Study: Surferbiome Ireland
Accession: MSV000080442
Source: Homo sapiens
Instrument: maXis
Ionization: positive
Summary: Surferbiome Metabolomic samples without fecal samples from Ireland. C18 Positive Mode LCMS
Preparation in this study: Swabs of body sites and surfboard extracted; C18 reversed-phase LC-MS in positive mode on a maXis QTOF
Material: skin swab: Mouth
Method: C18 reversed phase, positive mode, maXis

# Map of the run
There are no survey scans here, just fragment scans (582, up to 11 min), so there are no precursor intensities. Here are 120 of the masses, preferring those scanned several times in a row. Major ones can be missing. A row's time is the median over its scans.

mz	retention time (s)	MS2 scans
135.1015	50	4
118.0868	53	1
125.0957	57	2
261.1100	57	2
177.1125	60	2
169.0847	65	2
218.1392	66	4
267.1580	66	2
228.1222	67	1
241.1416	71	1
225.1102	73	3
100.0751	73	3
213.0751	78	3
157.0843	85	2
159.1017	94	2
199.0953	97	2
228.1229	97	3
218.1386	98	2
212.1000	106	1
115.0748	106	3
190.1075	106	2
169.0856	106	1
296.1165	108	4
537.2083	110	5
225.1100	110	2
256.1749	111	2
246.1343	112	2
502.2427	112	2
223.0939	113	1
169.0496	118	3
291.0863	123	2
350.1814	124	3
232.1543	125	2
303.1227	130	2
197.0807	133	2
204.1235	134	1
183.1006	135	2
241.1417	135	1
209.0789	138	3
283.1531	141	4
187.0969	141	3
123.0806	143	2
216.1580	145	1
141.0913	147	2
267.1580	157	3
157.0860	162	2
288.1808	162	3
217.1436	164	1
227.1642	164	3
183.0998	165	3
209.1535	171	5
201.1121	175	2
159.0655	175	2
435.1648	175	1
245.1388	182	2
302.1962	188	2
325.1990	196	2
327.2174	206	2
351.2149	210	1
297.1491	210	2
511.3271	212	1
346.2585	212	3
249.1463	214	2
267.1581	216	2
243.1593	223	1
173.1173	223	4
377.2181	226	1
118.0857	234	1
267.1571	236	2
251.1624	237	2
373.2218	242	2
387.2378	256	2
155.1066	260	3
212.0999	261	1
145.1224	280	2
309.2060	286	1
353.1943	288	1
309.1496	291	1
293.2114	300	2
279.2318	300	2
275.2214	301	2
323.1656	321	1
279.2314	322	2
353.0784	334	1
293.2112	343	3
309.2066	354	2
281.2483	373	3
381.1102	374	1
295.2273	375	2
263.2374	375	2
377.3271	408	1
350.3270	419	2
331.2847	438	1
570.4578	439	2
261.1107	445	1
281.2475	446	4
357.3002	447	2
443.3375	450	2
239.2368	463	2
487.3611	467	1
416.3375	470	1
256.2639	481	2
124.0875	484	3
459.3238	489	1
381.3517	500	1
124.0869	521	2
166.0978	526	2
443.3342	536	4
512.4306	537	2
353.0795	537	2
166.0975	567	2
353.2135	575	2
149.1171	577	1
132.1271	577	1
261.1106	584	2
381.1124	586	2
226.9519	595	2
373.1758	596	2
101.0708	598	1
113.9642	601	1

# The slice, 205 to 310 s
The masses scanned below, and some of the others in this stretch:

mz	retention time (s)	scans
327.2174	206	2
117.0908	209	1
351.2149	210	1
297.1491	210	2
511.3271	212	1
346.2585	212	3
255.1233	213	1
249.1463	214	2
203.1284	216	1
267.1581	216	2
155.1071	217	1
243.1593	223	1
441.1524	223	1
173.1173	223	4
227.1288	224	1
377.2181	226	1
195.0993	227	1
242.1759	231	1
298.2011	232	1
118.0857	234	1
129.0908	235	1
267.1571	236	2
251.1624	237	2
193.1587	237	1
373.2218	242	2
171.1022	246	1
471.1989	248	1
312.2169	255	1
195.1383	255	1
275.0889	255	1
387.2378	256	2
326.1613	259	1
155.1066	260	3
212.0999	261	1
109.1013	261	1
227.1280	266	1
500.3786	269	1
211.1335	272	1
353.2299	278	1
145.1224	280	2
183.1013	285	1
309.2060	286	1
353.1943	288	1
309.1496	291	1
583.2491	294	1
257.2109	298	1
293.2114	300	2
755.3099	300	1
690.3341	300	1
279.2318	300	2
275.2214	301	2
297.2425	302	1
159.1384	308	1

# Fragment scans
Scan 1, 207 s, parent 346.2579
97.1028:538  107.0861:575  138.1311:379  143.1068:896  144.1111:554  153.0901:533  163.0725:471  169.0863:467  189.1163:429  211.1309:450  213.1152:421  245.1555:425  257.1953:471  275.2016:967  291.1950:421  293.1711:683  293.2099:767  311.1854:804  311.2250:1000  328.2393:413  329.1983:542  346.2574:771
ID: Ion formula probably C18H36NO5+. A better scan would help confirm this. Some main peaks are unassigned, so the spectrum may be mixed.

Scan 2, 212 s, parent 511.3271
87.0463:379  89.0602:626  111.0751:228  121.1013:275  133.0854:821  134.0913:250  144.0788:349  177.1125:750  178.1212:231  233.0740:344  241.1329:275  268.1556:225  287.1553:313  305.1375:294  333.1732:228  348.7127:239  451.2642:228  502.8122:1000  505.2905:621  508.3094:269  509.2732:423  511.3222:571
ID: By mass alone: 121.1013 C9H13+, 89.0602 C4H9O2+.

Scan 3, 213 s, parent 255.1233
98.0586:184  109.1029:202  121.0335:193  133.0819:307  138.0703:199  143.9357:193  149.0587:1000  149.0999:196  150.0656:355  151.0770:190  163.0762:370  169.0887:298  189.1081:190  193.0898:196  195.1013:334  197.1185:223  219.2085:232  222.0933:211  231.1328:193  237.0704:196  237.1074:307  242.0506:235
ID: Ion C13H19O5+, likely [M+H]+ of C13H18O5; structure open. Some main peaks are unassigned, so the spectrum may be mixed.

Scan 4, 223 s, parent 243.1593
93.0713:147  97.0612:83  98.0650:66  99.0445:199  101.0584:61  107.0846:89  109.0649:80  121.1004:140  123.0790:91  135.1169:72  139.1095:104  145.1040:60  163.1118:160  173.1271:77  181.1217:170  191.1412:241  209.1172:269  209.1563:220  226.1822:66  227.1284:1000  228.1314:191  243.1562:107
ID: Ion formula probably C13H23O4+.
Peak formulas, by exact mass:
- 243.1562 = C13H23O4+ (precursor)
- 227.1284 = C12H19O4+ (loss of CH4)
- 209.1172 = C12H17O3+
- 181.1217 = C11H17O2+ (loss of C2H6O2)
- 163.1118 = C11H15O+
- 135.1169 = C10H15+
- 121.1004 = C9H13+
- 109.0649 = C7H9O+
- 107.0846 = C8H11+
- 99.0445 = C5H7O2+

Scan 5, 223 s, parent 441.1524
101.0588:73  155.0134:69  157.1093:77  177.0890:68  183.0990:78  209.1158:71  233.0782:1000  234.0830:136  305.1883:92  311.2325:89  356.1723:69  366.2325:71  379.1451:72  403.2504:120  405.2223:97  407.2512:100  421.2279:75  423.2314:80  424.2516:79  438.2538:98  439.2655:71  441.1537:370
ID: Ion formula probably C22H26NaO8+.
Peak formulas, by exact mass:
- 441.1537 = C22H26NaO8+ (precursor)
- 233.0782 = C11H14NaO4+
- 209.1158 = C10H18NaO3+
- 183.0990 = C8H16NaO3+
- 177.0890 = C9H14NaO2+
- 101.0588 = C5H9O2+

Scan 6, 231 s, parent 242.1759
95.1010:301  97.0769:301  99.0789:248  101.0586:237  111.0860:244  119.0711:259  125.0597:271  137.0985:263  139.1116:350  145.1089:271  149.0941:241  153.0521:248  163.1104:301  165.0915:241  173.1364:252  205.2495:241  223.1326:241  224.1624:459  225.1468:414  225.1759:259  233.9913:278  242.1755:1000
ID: The ion is C13H24NO3+. Some main peaks are unassigned, so the spectrum may be mixed.

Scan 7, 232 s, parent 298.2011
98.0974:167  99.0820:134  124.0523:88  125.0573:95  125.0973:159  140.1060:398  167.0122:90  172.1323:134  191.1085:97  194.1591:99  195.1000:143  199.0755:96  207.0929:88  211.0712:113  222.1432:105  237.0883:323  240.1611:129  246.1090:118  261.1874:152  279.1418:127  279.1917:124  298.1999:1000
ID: Ion formula probably C16H28NO4+.

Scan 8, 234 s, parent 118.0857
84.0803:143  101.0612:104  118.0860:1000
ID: The ion is C5H12NO2+. A better scan would help confirm this.

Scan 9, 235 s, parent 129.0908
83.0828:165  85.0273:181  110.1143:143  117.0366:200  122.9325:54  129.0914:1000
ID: Ion C7H13O2+, likely [M+H]+ of C7H12O2; structure open.

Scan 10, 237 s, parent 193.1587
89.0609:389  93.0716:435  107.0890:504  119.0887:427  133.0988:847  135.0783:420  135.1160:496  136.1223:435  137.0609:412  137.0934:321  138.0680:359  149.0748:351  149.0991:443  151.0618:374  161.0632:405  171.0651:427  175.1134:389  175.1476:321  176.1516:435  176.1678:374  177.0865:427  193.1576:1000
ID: Ion formula probably C13H21O+. Some main peaks are unassigned, so the spectrum may be mixed.

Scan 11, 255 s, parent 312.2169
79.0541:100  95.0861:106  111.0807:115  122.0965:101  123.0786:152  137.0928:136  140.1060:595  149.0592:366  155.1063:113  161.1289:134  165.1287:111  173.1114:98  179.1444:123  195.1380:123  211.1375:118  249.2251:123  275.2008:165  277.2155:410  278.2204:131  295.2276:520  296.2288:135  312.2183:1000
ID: Ion C17H30NO4+, likely [M+H]+ of C17H29NO4; structure open.

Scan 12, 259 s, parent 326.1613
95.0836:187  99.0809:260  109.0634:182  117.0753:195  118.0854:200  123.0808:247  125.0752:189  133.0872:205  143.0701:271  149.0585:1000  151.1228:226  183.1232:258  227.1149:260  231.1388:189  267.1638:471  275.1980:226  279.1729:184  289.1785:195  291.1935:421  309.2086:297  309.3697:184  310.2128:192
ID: Ion formula probably C16H24NO6+. A better scan would help confirm this. Some main peaks are unassigned, so the spectrum may be mixed.

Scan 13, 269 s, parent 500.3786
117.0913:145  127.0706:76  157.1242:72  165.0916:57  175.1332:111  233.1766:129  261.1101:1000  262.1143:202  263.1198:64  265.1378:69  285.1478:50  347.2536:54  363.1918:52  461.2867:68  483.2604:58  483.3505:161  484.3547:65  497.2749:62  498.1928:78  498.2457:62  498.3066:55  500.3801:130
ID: Neutral losses: NH3 to 483.3505. By mass alone: 117.0913 C6H13O2+.

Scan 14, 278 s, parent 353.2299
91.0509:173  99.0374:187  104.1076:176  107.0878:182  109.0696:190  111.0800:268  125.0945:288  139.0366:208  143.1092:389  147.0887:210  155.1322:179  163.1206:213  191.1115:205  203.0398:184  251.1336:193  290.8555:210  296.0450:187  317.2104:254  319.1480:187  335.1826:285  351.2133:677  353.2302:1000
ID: By mass alone: 104.1076 C5H14NO+.

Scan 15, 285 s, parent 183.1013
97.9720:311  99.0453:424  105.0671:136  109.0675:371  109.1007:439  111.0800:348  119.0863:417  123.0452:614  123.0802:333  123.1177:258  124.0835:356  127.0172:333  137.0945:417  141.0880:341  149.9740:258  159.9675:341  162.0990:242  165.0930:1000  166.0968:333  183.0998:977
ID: Neutral losses: CH2O2 to 137.0945, C2H4O2 to 123.0802, C2H2O3 to 109.1007. By mass alone: 123.1177 C9H15+, 119.0863 C9H11+, 109.1007 C8H13+.

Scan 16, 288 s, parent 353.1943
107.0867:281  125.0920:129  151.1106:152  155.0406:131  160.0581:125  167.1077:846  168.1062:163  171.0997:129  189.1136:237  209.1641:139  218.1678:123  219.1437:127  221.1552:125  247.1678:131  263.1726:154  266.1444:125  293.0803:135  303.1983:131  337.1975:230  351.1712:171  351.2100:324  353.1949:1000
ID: Ion formula probably C17H30NaO6+. This ion alone may not settle the call.

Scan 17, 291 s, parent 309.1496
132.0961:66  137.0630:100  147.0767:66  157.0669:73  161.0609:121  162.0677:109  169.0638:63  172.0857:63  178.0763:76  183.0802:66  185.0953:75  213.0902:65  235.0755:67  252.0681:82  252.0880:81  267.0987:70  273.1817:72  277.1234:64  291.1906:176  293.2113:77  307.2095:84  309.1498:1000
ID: Ion formula probably C20H21O3+.

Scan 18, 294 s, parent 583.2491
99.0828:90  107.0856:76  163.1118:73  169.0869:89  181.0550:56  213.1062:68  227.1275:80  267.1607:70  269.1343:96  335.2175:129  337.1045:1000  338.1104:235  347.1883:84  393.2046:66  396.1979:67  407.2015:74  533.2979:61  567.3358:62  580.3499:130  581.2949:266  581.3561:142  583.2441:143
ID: By mass alone: 169.0869 C9H13O3+, 107.0856 C8H11+.

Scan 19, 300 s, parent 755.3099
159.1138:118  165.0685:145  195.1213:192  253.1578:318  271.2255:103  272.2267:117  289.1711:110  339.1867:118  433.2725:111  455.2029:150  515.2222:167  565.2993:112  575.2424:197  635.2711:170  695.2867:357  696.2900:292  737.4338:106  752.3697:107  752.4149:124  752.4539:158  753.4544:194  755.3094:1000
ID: Ion formula probably C34H52NaO17+.
Peak formulas, by exact mass:
- 755.3094 = C34H52NaO17+ (precursor)
- 695.2867 = C32H48NaO15+ (loss of C2H4O2)
- 515.2222 = C26H36NaO9+
- 455.2029 = C24H32NaO7+
- 433.2725 = C27H38NaO3+
- 271.2255 = C16H31O3+

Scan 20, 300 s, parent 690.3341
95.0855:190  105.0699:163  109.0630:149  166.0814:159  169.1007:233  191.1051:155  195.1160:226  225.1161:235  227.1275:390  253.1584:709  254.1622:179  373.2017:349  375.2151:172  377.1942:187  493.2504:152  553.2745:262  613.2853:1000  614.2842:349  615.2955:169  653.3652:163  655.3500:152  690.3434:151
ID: Ion formula probably C32H52NO15+. This ion alone may not settle the call.
Peak formulas, by exact mass:
- 614.2842 = C29H44NO13+ (loss of C3H8O2)
- 613.2853 = C30H45O13+ (loss of C2H7NO2)
- 553.2745 = C24H43NO13+•
- 493.2504 = C19H41O14+
- 377.1942 = C21H29O6+
- 375.2151 = C22H31O5+
- 373.2017 = C22H29O5+
- 253.1584 = C18H21O+
- 227.1275 = C12H19O4+
- 225.1161 = C15H15NO+•
- 195.1160 = C15H15+
- 169.1007 = C13H13+
- 105.0699 = C8H9+
- 95.0855 = C7H11+

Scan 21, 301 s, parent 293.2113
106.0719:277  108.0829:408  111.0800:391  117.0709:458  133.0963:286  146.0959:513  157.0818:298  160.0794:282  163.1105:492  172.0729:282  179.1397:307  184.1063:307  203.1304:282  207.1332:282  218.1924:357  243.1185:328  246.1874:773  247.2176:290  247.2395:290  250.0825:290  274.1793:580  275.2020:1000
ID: Ion formula probably C18H29O3+. Some main peaks are unassigned, so the spectrum may be mixed.

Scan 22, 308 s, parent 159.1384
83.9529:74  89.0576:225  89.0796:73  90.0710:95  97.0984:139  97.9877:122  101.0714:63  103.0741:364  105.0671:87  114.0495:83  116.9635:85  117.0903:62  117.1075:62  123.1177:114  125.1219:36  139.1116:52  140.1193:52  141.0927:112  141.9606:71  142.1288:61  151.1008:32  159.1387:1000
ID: Ion C9H19O2+, likely [M+H]+ of C9H18O2; structure open.

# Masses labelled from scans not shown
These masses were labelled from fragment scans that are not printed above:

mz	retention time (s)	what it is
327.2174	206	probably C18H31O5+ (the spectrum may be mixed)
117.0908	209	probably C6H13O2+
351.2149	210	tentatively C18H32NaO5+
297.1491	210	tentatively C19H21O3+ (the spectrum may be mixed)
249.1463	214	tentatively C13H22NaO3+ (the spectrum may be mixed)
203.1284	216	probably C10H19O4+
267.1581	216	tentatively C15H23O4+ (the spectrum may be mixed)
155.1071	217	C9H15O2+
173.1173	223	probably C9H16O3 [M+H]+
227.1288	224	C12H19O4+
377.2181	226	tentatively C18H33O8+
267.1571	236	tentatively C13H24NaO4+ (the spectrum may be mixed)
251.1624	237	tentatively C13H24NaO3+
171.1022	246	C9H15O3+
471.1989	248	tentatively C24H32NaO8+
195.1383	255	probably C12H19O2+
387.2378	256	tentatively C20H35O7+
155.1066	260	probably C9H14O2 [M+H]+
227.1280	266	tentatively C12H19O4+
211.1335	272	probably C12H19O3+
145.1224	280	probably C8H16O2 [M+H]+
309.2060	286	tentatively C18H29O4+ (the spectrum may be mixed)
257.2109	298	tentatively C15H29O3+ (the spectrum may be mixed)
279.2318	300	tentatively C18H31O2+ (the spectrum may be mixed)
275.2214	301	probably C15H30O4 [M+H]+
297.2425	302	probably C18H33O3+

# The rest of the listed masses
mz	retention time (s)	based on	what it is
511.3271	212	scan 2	unlabelled
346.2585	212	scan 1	tentatively C18H36NO5+ (the spectrum may be mixed)
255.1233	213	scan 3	probably C13H18O5 [M+H]+ (the spectrum may be mixed)
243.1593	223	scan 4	tentatively C13H23O4+
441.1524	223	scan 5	tentatively C22H26NaO8+
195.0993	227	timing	probably [M+Na]+ of the molecule that gives 173.1173 (C9H16O3)
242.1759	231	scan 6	probably C13H24NO3+ (the spectrum may be mixed)
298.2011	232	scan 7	tentatively C16H28NO4+
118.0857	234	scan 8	probably C5H12NO2+
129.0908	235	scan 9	probably C7H12O2 [M+H]+
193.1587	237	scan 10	tentatively C13H21O+ (the spectrum may be mixed)
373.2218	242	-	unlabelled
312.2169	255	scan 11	probably C17H29NO4 [M+H]+
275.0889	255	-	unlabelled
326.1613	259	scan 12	tentatively C16H24NO6+ (the spectrum may be mixed)
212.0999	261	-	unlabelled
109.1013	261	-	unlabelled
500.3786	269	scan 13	unlabelled
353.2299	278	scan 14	unlabelled
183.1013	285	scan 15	unlabelled
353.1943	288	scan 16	tentatively C17H30NaO6+
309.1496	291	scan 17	tentatively C20H21O3+
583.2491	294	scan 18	unlabelled
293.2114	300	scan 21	tentatively C18H29O3+ (the spectrum may be mixed)
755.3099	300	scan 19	tentatively C34H52NaO17+
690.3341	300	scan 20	tentatively C32H52NO15+
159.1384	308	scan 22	probably C9H18O2 [M+H]+

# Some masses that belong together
- At 223 s, 2 masses probably come from one molecule, C9H16O3: 173.1173 [M+H]+ and 195.0993 [M+Na]+.